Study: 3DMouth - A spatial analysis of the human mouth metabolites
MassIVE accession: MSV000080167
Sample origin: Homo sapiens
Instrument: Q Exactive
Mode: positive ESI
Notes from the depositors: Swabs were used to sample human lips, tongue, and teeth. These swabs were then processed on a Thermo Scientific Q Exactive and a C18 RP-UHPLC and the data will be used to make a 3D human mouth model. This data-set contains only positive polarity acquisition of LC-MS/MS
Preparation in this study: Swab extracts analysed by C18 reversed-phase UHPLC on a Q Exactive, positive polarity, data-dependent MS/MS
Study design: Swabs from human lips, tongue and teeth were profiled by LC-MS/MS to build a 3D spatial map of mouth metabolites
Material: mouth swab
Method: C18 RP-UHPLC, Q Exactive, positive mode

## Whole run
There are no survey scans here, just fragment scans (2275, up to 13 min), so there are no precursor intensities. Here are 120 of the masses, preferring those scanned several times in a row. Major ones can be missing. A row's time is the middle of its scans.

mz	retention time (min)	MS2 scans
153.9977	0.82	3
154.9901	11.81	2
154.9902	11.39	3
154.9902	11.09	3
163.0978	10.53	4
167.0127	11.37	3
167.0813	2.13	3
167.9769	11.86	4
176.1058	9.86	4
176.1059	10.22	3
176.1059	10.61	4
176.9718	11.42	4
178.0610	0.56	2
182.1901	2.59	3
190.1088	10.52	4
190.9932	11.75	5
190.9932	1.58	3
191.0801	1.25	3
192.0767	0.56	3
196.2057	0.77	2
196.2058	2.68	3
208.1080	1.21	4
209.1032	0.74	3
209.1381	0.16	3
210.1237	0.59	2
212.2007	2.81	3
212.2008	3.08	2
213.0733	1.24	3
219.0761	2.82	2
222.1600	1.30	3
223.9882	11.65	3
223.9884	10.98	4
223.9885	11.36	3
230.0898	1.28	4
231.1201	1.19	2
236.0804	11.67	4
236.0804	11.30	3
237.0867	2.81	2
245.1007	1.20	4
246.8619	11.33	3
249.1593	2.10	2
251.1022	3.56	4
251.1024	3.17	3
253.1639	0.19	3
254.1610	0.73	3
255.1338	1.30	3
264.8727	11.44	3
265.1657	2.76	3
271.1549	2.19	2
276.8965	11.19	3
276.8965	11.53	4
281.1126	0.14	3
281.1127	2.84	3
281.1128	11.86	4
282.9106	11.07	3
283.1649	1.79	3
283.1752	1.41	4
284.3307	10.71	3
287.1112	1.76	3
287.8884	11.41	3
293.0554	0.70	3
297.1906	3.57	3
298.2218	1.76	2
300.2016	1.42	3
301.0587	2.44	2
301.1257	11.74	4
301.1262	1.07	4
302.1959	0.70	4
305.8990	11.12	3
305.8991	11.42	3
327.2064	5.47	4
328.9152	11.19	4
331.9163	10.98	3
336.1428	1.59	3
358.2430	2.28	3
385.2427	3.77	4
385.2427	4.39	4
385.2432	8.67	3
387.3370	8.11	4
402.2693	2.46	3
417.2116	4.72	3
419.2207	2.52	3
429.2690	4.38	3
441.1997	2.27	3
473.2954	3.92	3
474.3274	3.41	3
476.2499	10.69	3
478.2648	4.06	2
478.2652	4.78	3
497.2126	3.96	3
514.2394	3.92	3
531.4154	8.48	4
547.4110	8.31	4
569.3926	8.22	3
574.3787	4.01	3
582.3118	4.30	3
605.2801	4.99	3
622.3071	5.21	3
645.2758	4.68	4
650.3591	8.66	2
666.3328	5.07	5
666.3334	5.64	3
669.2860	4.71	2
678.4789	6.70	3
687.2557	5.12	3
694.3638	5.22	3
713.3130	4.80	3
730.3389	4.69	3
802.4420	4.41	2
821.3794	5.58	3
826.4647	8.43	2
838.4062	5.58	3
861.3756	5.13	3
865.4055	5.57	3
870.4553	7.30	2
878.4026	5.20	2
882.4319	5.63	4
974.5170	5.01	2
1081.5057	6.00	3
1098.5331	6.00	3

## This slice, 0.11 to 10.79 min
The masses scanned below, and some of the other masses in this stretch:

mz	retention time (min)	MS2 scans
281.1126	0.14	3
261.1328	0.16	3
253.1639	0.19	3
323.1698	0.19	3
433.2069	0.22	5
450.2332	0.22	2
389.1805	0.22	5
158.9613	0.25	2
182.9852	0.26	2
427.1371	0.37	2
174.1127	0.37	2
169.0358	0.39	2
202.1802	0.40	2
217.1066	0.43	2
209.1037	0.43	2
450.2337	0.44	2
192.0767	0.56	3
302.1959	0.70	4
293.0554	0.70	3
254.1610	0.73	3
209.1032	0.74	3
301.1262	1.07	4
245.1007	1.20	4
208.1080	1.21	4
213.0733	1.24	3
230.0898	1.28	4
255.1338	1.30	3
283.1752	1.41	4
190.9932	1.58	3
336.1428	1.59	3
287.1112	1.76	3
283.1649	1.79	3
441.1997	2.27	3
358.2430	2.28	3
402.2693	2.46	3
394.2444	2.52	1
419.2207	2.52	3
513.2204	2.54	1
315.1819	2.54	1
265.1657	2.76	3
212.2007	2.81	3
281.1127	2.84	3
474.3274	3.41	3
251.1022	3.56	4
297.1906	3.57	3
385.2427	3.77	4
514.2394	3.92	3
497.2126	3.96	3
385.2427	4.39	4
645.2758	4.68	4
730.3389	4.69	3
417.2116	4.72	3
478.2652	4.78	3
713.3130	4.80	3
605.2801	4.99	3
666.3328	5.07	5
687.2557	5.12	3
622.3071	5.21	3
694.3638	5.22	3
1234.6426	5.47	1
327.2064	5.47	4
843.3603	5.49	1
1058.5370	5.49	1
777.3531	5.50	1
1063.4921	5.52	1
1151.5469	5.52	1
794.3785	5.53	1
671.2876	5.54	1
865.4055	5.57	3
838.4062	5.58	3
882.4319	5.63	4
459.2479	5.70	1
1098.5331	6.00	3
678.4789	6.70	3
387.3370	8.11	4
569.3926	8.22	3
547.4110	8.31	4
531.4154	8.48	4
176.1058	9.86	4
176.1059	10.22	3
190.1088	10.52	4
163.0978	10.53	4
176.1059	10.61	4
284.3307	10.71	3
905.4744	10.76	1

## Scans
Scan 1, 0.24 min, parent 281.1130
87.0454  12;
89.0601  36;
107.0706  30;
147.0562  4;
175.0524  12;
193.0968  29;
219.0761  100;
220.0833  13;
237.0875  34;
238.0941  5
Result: Ion formula probably C13H17N2O5+. A better scan would help confirm this. Estimated probability 0.67.
Annotated peaks:
87.0454 C4H7O2+ (C9H10N2O3 lost)
89.0601 C4H9O2+ (C9H8N2O3 lost)
107.0706 C4H11O3+ (C9H6N2O2 lost)
147.0562 C8H7N2O+ (C5H10O4 lost)
175.0524 C9H7N2O2+ (C4H10O3 lost)
193.0968 C10H13N2O2+ (C3H4O3 lost)
219.0761 C11H11N2O3+ (C2H6O2 lost)
237.0875 C11H13N2O4+ (C2H4O lost)
Chance of each structure for C13H18N2O6 [M+H-H2O]+:
Cc1ccc(NC(=O)OCCO)cc1NC(=O)OCCO 21%
other 79%

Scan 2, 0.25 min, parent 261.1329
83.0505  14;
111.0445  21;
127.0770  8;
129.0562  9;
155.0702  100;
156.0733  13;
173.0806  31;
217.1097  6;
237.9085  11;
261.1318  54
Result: Probably not a sample metabolite as such: magnesium adduct ion, MgC12H19N3O2+. Estimated probability 0.65.

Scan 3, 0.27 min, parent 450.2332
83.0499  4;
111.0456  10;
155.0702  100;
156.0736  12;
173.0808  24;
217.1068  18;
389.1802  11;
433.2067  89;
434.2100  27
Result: [M+NH4]+ of C20H32O10, probably 1,4,7,14,17,20-hexaoxacyclohexacosane-8,13,21,26-tetrone, O=C1CCCCC(=O)OCCOCCOC(=O)CCCCC(=O)OCCOCCO1. Estimated probability 0.74.
Annotated peaks:
83.0499 C5H7O+
111.0456 C6H7O2+
173.0808 C8H13O4+
217.1068 C10H17O5+
389.1802 C18H29O9+ (C2H7NO lost)
433.2067 C20H33O10+ (NH3 lost)
Chance of each structure for C20H32O10 [M+NH4]+:
1,4,7,14,17,20-hexaoxacyclohexacosane-8,13,21,26-tetrone, O=C1CCCCC(=O)OCCOCCOC(=O)CCCCC(=O)OCCOCCO1 74%
other 26%

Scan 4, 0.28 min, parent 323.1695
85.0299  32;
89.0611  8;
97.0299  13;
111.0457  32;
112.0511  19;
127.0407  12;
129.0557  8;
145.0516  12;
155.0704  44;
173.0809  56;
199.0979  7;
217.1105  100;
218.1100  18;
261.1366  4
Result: Ion formula C14H27O8+; adduct and structure open. Estimated probability 0.99. Class: Fatty Acyls.
Annotated peaks:
85.0299 C4H5O2+
89.0611 C4H9O2+
97.0299 C5H5O2+
111.0457 C6H7O2+
127.0407 C6H7O3+
129.0557 C6H9O3+ (C8H18O5 lost)
145.0516 C6H9O4+ (C8H18O4 lost)
173.0809 C8H13O4+ (C6H14O4 lost)
261.1366 C12H21O6+ (C2H6O2 lost)

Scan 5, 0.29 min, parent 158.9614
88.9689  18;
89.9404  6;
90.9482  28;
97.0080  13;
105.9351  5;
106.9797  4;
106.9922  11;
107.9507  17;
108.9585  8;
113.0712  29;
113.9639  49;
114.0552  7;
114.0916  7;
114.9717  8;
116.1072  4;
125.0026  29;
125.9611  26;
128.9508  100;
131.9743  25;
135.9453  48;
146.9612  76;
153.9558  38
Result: Reads as salt cluster ion. Estimated probability 0.80.

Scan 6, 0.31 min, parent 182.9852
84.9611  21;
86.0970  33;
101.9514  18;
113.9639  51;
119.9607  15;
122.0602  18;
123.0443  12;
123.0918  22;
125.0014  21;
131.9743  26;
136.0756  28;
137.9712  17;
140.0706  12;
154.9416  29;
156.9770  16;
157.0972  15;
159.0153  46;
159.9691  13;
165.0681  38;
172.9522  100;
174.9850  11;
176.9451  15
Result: Probably not a sample metabolite as such: iron adduct ion, FeC5H7N2O2+. Estimated probability 0.75.

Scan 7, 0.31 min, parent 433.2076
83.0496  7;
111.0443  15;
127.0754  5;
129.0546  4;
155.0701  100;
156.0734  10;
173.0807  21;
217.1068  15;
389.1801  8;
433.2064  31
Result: [M+H]+ of C20H32O10; best candidate, uncertain: 1,4,7,14,17,20-hexaoxacyclohexacosane-8,13,21,26-tetrone, O=C1CCCCC(=O)OCCOCCOC(=O)CCCCC(=O)OCCOCCO1. Estimated probability 0.67.
Annotated peaks:
83.0496 C5H7O+
111.0443 C6H7O2+
127.0754 C7H11O2+
129.0546 C6H9O3+
173.0807 C8H13O4+
217.1068 C10H17O5+
389.1801 C18H29O9+ (C2H4O lost)
433.2064 C20H33O10+ precursor
Chance of each structure for C20H32O10 [M+H]+:
1,4,7,14,17,20-hexaoxacyclohexacosane-8,13,21,26-tetrone, O=C1CCCCC(=O)OCCOCCOC(=O)CCCCC(=O)OCCOCCO1 67%
other 33%

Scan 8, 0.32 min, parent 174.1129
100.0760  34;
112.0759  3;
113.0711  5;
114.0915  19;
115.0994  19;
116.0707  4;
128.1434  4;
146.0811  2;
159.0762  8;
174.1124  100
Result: C8H16NO3+; most likely C8H15NO3 as [M+H]+. No structure assigned. Estimated probability 0.71.
Annotated peaks:
100.0760 C5H10NO+ (C3H6O2 lost)
112.0759 C6H10NO+ (C2H6O2 lost)
114.0915 C6H12NO+ (C2H4O2 lost)
116.0707 C5H10NO2+ (C3H6O lost)
146.0811 C6H12NO3+ (C2H4 lost)
174.1124 C8H16NO3+ precursor
Chance of each structure for C8H15NO3 [M+H]+:
CC(=O)CC(C)NC(C)C(=O)O 13%
other 87%

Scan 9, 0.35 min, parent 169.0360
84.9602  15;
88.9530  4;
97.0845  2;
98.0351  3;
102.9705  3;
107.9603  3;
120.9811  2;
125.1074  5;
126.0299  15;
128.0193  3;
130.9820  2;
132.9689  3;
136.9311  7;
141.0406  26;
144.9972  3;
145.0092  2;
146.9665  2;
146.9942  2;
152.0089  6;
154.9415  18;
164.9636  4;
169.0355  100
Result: Tentatively Uric acid, O=c1[nH]c(=O)c2[nH]c(O)nc2[nH]1 or a related isomer (C5H4N4O3, [M+H]+).

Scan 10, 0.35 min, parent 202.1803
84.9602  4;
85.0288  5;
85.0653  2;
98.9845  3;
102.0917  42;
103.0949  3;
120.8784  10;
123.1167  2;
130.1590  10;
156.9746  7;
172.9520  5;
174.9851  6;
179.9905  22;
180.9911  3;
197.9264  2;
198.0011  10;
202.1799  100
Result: Tentatively 4-Hydroxy-1-(2-hydroxyethyl)-2,2,6,6-tetramethylpiperidine, CC1(C)CC(O)CC(C)(C)N1CCO or a related isomer (C11H23NO2, [M+H]+).

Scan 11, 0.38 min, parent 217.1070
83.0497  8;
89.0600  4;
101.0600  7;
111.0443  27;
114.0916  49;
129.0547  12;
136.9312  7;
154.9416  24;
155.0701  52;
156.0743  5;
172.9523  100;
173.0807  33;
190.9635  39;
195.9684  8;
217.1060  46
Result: Ion formula probably C10H17O5+. Some main peaks are unassigned, so the spectrum may be mixed.

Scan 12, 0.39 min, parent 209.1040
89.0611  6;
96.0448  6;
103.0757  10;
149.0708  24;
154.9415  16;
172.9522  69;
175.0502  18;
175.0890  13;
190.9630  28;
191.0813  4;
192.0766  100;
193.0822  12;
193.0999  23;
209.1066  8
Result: Ion formula C9H13N4O2+; adduct and structure open. A better scan would help confirm this. Some main peaks are unassigned, so the spectrum may be mixed.

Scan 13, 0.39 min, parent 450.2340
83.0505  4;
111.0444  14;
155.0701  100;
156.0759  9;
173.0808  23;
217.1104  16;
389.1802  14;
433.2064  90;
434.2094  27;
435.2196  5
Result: [M+NH4]+ of C20H32O10, probably 1,4,7,14,17,20-hexaoxacyclohexacosane-8,13,21,26-tetrone, O=C1CCCCC(=O)OCCOCCOC(=O)CCCCC(=O)OCCOCCO1. Estimated probability 0.74. Class: Carboxylic acids and derivatives.
Annotated peaks:
83.0505 C5H7O+
111.0444 C6H7O2+
173.0808 C8H13O4+
389.1802 C18H29O9+ (C2H7NO lost)
433.2064 C20H33O10+ (NH3 lost)
Chance of each structure for C20H32O10 [M+NH4]+:
1,4,7,14,17,20-hexaoxacyclohexacosane-8,13,21,26-tetrone, O=C1CCCCC(=O)OCCOCCOC(=O)CCCCC(=O)OCCOCCO1 74%
other 26%

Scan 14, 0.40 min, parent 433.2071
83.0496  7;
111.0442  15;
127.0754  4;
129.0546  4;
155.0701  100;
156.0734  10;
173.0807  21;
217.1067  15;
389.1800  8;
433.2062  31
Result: [M+H]+ of C20H32O10; best candidate, uncertain: 1,4,7,14,17,20-hexaoxacyclohexacosane-8,13,21,26-tetrone, O=C1CCCCC(=O)OCCOCCOC(=O)CCCCC(=O)OCCOCCO1. Estimated probability 0.67.
Annotated peaks:
83.0496 C5H7O+
111.0442 C6H7O2+
127.0754 C7H11O2+
129.0546 C6H9O3+
173.0807 C8H13O4+
217.1067 C10H17O5+
389.1800 C18H29O9+ (C2H4O lost)
433.2062 C20H33O10+ precursor
Chance of each structure for C20H32O10 [M+H]+:
1,4,7,14,17,20-hexaoxacyclohexacosane-8,13,21,26-tetrone, O=C1CCCCC(=O)OCCOCCOC(=O)CCCCC(=O)OCCOCCO1 67%
other 33%

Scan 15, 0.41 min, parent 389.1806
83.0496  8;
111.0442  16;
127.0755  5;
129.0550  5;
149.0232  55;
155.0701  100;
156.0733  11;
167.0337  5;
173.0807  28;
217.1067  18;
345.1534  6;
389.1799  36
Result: [M+H]+ of C18H28O9; best candidate, uncertain: 1,4,7,14,17-pentaoxacyclotricosane-8,13,18,23-tetrone, O=C1CCCCC(=O)OCCOC(=O)CCCCC(=O)OCCOCCO1. Estimated probability 0.65.
Annotated peaks:
83.0496 C5H7O+
111.0442 C6H7O2+
127.0755 C7H11O2+
129.0550 C6H9O3+
149.0232 C8H5O3+
167.0337 C8H7O4+
173.0807 C8H13O4+
217.1067 C10H17O5+ (C8H12O4 lost)
345.1534 C16H25O8+ (C2H4O lost)
389.1799 C18H29O9+ precursor
Chance of each structure for C18H28O9 [M+H]+:
1,4,7,14,17-pentaoxacyclotricosane-8,13,18,23-tetrone, O=C1CCCCC(=O)OCCOC(=O)CCCCC(=O)OCCOCCO1 65%
other 35%

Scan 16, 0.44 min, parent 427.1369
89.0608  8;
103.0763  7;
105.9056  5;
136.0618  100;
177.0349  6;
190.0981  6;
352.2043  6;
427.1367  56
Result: Ion formula probably C18H28KO9+. Another ion of the same compound would help confirm this. Some main peaks are unassigned, so the spectrum may be mixed.

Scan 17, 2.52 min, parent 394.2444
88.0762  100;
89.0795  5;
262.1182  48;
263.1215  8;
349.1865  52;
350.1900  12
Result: Neutral losses: C2H7N to 349.1865. Low-mass fragments fit 88.0762 C4H10NO+.

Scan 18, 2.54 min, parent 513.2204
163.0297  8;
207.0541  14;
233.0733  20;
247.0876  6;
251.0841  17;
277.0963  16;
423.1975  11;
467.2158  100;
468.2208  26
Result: Neutral losses: CH2O2 to 467.2158. Candidate ion formulas, none certain: C27H33N2O8+, score 0.49; C31H33N2O3S+, score 0.21; C34H29N2O3+, score 0.10.

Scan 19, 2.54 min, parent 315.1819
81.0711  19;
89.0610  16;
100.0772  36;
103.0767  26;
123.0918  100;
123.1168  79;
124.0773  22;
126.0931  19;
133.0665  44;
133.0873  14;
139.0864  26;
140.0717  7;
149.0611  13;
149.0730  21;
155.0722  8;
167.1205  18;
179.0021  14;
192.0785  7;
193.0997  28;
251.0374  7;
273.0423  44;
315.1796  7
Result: Low-mass fragments fit 89.0610 C4H9O2+, 81.0711 C6H9+.

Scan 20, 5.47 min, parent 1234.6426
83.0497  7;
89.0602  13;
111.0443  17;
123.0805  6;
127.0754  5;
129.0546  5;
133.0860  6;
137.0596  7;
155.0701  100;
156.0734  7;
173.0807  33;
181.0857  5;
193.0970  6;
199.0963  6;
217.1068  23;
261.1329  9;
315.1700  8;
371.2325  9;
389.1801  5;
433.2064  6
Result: Ion formula probably C56H100NO28+. Another ion of the same compound would help confirm this. Estimated probability 0.66.
Annotated peaks:
83.0497 C5H7O+
89.0602 C4H9O2+
111.0443 C6H7O2+
123.0805 C8H11O+
127.0754 C7H11O2+
129.0546 C6H9O3+
137.0596 C8H9O2+
173.0807 C8H13O4+
181.0857 C10H13O3+
199.0963 C10H15O4+
217.1068 C10H17O5+
261.1329 C12H21O6+

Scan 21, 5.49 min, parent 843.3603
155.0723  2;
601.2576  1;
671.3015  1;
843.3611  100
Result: C38H60NaO19+; most likely C38H60O19 as [M+Na]+. No structure assigned. Another ion of the same compound would help confirm this. Estimated probability 0.83.
Annotated peaks:
671.3015 C36H47O12+
843.3611 C38H60NaO19+ precursor

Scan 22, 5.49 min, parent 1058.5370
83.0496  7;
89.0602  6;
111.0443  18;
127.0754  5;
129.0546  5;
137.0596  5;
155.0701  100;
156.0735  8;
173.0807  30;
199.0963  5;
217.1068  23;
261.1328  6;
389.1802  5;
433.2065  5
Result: Ion formula probably C48H84NO24+. Estimated probability 0.53.
Annotated peaks:
83.0496 C5H7O+
89.0602 C4H9O2+
111.0443 C6H7O2+
127.0754 C7H11O2+
129.0546 C6H9O3+
137.0596 C8H9O2+
173.0807 C8H13O4+
199.0963 C10H15O4+
217.1068 C10H17O5+
261.1328 C12H21O6+

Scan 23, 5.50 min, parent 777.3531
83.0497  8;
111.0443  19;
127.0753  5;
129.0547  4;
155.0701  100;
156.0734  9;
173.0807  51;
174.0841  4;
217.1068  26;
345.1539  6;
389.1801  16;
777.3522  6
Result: [2M+H]+ of C18H28O9; best candidate, uncertain: 1,4,7,14,17-pentaoxacyclotricosane-8,13,18,23-tetrone, O=C1CCCCC(=O)OCCOC(=O)CCCCC(=O)OCCOCCO1. Estimated probability 0.50. Class: Carboxylic acids and derivatives. Another ion of the same compound would help confirm this.
Annotated peaks:
83.0497 C5H7O+
111.0443 C6H7O2+
127.0753 C7H11O2+
129.0547 C6H9O3+
173.0807 C8H13O4+
217.1068 C10H17O5+
345.1539 C16H25O8+
777.3522 C36H57O18+ precursor

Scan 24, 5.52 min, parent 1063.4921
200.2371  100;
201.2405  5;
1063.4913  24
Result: Ion formula probably C48H80NaO24+. Another ion of the same compound would help confirm this. Some main peaks are unassigned, so the spectrum may be mixed.

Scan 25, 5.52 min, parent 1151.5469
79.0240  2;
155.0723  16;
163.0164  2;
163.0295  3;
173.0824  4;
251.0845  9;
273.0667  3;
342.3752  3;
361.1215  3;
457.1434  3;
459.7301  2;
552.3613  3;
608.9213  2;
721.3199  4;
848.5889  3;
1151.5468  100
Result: C52H88NaO26+; most likely C26H44O13 as [2M+Na]+. No structure assigned. Estimated probability 0.78. Class: Carboxylic acids and derivatives. Another ion of the same compound would help confirm this.
Annotated peaks:
173.0824 C8H13O4+
1151.5468 C52H88NaO26+ precursor

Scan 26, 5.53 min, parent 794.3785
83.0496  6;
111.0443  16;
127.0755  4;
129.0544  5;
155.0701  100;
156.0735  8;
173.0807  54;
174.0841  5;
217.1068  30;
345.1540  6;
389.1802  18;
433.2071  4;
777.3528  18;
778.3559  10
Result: Elutes with scan 23, and together they fit one molecule, C18H28O9, as [2M+H]+ there and [2M+NH4]+ here. So this ion is probably C36H60NO18+.
Annotated peaks:
83.0496 C5H7O+
111.0443 C6H7O2+
127.0755 C7H11O2+
129.0544 C6H9O3+
173.0807 C8H13O4+
217.1068 C10H17O5+
345.1540 C16H25O8+
777.3528 C36H57O18+ (NH3 lost)
778.3559 C35H56NO18+ (CH4 lost)

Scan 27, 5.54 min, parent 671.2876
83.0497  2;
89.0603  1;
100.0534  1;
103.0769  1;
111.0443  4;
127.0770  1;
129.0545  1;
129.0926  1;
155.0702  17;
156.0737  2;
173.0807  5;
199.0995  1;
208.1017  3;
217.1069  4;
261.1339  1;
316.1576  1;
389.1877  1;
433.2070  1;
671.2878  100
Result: C30H48NaO15+; most likely C30H48O15 as [M+Na]+. No structure assigned. Another ion of the same compound would help confirm this. Estimated probability 0.89.
Annotated peaks:
83.0497 C5H7O+
89.0603 C4H9O2+
103.0769 C5H11O2+
111.0443 C6H7O2+
127.0770 C7H11O2+
129.0545 C6H9O3+
129.0926 C7H13O2+
671.2878 C30H48NaO15+ precursor

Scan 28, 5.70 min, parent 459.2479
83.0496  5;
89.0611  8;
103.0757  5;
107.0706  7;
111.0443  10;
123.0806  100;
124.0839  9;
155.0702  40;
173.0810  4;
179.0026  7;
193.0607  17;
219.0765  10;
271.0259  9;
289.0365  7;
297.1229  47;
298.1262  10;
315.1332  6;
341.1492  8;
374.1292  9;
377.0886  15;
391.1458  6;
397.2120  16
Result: C25H35N2O6+; most likely C25H34N2O6 as [M+H]+. No structure assigned. Estimated probability 0.90.
Annotated peaks:
83.0496 C5H7O+
103.0757 C5H11O2+
107.0706 C4H11O3+
111.0443 C6H7O2+
123.0806 C8H11O+
173.0810 C8H13O4+
193.0607 C9H9N2O3+
219.0765 C11H11N2O3+
297.1229 C17H17N2O3+ (C8H18O3 lost)
315.1332 C17H19N2O4+ (C8H16O2 lost)
341.1492 C19H21N2O4+ (C6H14O2 lost)
397.2120 C23H29N2O4+ (C2H6O2 lost)

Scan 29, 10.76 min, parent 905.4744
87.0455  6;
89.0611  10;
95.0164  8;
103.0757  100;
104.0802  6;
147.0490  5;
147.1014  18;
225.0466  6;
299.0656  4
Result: Low-mass fragments fit 89.0611 C4H9O2+, 87.0455 C4H7O2+.

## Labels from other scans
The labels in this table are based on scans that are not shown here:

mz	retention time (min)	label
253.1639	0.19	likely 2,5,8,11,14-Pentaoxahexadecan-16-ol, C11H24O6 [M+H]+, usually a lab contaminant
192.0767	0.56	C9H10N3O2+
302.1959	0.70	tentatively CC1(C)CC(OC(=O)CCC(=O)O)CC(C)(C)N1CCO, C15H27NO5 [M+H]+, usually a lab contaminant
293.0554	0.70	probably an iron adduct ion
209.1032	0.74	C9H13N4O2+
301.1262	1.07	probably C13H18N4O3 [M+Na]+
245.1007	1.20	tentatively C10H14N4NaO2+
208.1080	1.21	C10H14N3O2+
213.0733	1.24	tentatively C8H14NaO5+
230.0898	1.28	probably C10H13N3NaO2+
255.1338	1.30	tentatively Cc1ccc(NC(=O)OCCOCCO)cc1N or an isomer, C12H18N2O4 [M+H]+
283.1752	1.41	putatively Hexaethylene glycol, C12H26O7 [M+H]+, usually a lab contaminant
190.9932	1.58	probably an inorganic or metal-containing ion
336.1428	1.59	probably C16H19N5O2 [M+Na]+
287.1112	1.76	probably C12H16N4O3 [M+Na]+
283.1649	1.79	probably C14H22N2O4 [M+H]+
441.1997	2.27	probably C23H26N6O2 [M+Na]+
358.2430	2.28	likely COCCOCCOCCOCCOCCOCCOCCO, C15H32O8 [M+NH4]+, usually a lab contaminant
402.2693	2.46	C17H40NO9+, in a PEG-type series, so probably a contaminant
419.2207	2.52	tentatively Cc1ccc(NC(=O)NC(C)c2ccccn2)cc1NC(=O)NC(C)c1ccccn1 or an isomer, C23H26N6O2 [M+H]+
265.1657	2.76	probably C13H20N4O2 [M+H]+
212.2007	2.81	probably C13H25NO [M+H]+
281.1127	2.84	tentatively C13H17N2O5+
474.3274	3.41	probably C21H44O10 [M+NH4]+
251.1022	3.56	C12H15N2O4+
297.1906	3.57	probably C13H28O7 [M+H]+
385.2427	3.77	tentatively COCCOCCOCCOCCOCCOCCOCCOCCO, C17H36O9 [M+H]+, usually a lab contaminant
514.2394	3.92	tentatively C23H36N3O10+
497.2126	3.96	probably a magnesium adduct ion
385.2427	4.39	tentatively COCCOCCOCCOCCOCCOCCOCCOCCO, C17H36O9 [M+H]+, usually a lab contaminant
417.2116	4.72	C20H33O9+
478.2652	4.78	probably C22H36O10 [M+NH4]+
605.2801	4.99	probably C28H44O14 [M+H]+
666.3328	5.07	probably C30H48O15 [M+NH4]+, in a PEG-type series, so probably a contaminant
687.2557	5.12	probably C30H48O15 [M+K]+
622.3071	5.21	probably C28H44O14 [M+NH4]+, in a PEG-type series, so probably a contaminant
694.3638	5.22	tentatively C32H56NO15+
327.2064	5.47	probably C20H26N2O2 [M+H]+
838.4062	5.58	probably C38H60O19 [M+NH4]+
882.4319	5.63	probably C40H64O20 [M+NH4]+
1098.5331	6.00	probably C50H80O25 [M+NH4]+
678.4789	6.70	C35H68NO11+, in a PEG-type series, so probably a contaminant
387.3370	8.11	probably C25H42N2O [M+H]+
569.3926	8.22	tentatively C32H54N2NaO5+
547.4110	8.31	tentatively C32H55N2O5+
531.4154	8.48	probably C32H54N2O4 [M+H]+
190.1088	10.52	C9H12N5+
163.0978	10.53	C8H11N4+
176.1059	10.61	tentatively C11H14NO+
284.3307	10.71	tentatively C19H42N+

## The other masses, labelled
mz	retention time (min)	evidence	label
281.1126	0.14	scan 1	tentatively C13H17N2O5+
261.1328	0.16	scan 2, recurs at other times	probably a magnesium adduct ion (perhaps background, or a peak's tail)
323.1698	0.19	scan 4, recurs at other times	C14H27O8+ (perhaps background, or a peak's tail)
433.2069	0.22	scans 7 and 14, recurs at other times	tentatively 1,4,7,14,17,20-hexaoxacyclohexacosane-8,13,21,26-tetrone, C20H32O10 [M+H]+, usually a lab contaminant (perhaps background, or a peak's tail)
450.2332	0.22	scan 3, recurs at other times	likely 1,4,7,14,17,20-hexaoxacyclohexacosane-8,13,21,26-tetrone, C20H32O10 [M+NH4]+, usually a lab contaminant (perhaps background, or a peak's tail)
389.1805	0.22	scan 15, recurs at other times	tentatively 1,4,7,14,17-pentaoxacyclotricosane-8,13,18,23-tetrone, C18H28O9 [M+H]+, usually a lab contaminant (perhaps background, or a peak's tail)
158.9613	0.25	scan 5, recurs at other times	probably a salt cluster ion (perhaps background, or a peak's tail)
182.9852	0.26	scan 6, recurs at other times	probably an iron adduct ion (perhaps background, or a peak's tail)
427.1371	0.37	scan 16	tentatively C18H28KO9+ (the spectrum may be mixed)
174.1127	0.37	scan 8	probably C8H15NO3 [M+H]+
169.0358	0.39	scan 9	tentatively Uric acid or an isomer, C5H4N4O3 [M+H]+
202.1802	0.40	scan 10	tentatively 4-Hydroxy-1-(2-hydroxyethyl)-2,2,6,6-tetramethylpiperidine or an isomer, C11H23NO2 [M+H]+, usually a lab contaminant
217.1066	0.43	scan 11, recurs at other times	tentatively C10H17O5+ (the spectrum may be mixed) (perhaps background, or a peak's tail)
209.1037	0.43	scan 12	probably C9H13N4O2+ (the spectrum may be mixed)
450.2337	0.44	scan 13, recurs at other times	likely 1,4,7,14,17,20-hexaoxacyclohexacosane-8,13,21,26-tetrone, C20H32O10 [M+NH4]+, usually a lab contaminant (perhaps background, or a peak's tail)
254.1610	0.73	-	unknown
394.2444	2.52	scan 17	unknown
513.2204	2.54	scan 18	unknown
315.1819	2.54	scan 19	unknown
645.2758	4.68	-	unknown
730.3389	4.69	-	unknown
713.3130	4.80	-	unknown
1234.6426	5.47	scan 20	tentatively C56H100NO28+, in a PEG-type series, so probably a contaminant
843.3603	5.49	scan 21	probably C38H60O19 [M+Na]+
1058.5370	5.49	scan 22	tentatively C48H84NO24+, in a PEG-type series, so probably a contaminant
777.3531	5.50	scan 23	tentatively 1,4,7,14,17-pentaoxacyclotricosane-8,13,18,23-tetrone, C18H28O9 [2M+H]+, usually a lab contaminant
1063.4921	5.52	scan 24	tentatively C48H80NaO24+ (the spectrum may be mixed)
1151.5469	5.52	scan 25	probably C26H44O13 [2M+Na]+
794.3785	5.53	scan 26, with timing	probably [2M+NH4]+ of the molecule that gives 777.3531 (C18H28O9), usually a lab contaminant
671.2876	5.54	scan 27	probably C30H48O15 [M+Na]+
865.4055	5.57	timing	probably [M+H]+ of the molecule that gives 882.4319 (C40H64O20)
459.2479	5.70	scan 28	probably C25H34N2O6 [M+H]+
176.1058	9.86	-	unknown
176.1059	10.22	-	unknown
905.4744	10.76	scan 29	unknown

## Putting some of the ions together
- At 5.50 min, 2 masses probably come from one molecule, tentatively 1,4,7,14,17-pentaoxacyclotricosane-8,13,18,23-tetrone (C18H28O9), usually a lab contaminant: 777.3531 [2M+H]+ and 794.3785 [2M+NH4]+.
- At 5.63 min, 2 masses probably come from one molecule, C40H64O20: 882.4319 [M+NH4]+ and 865.4055 [M+H]+.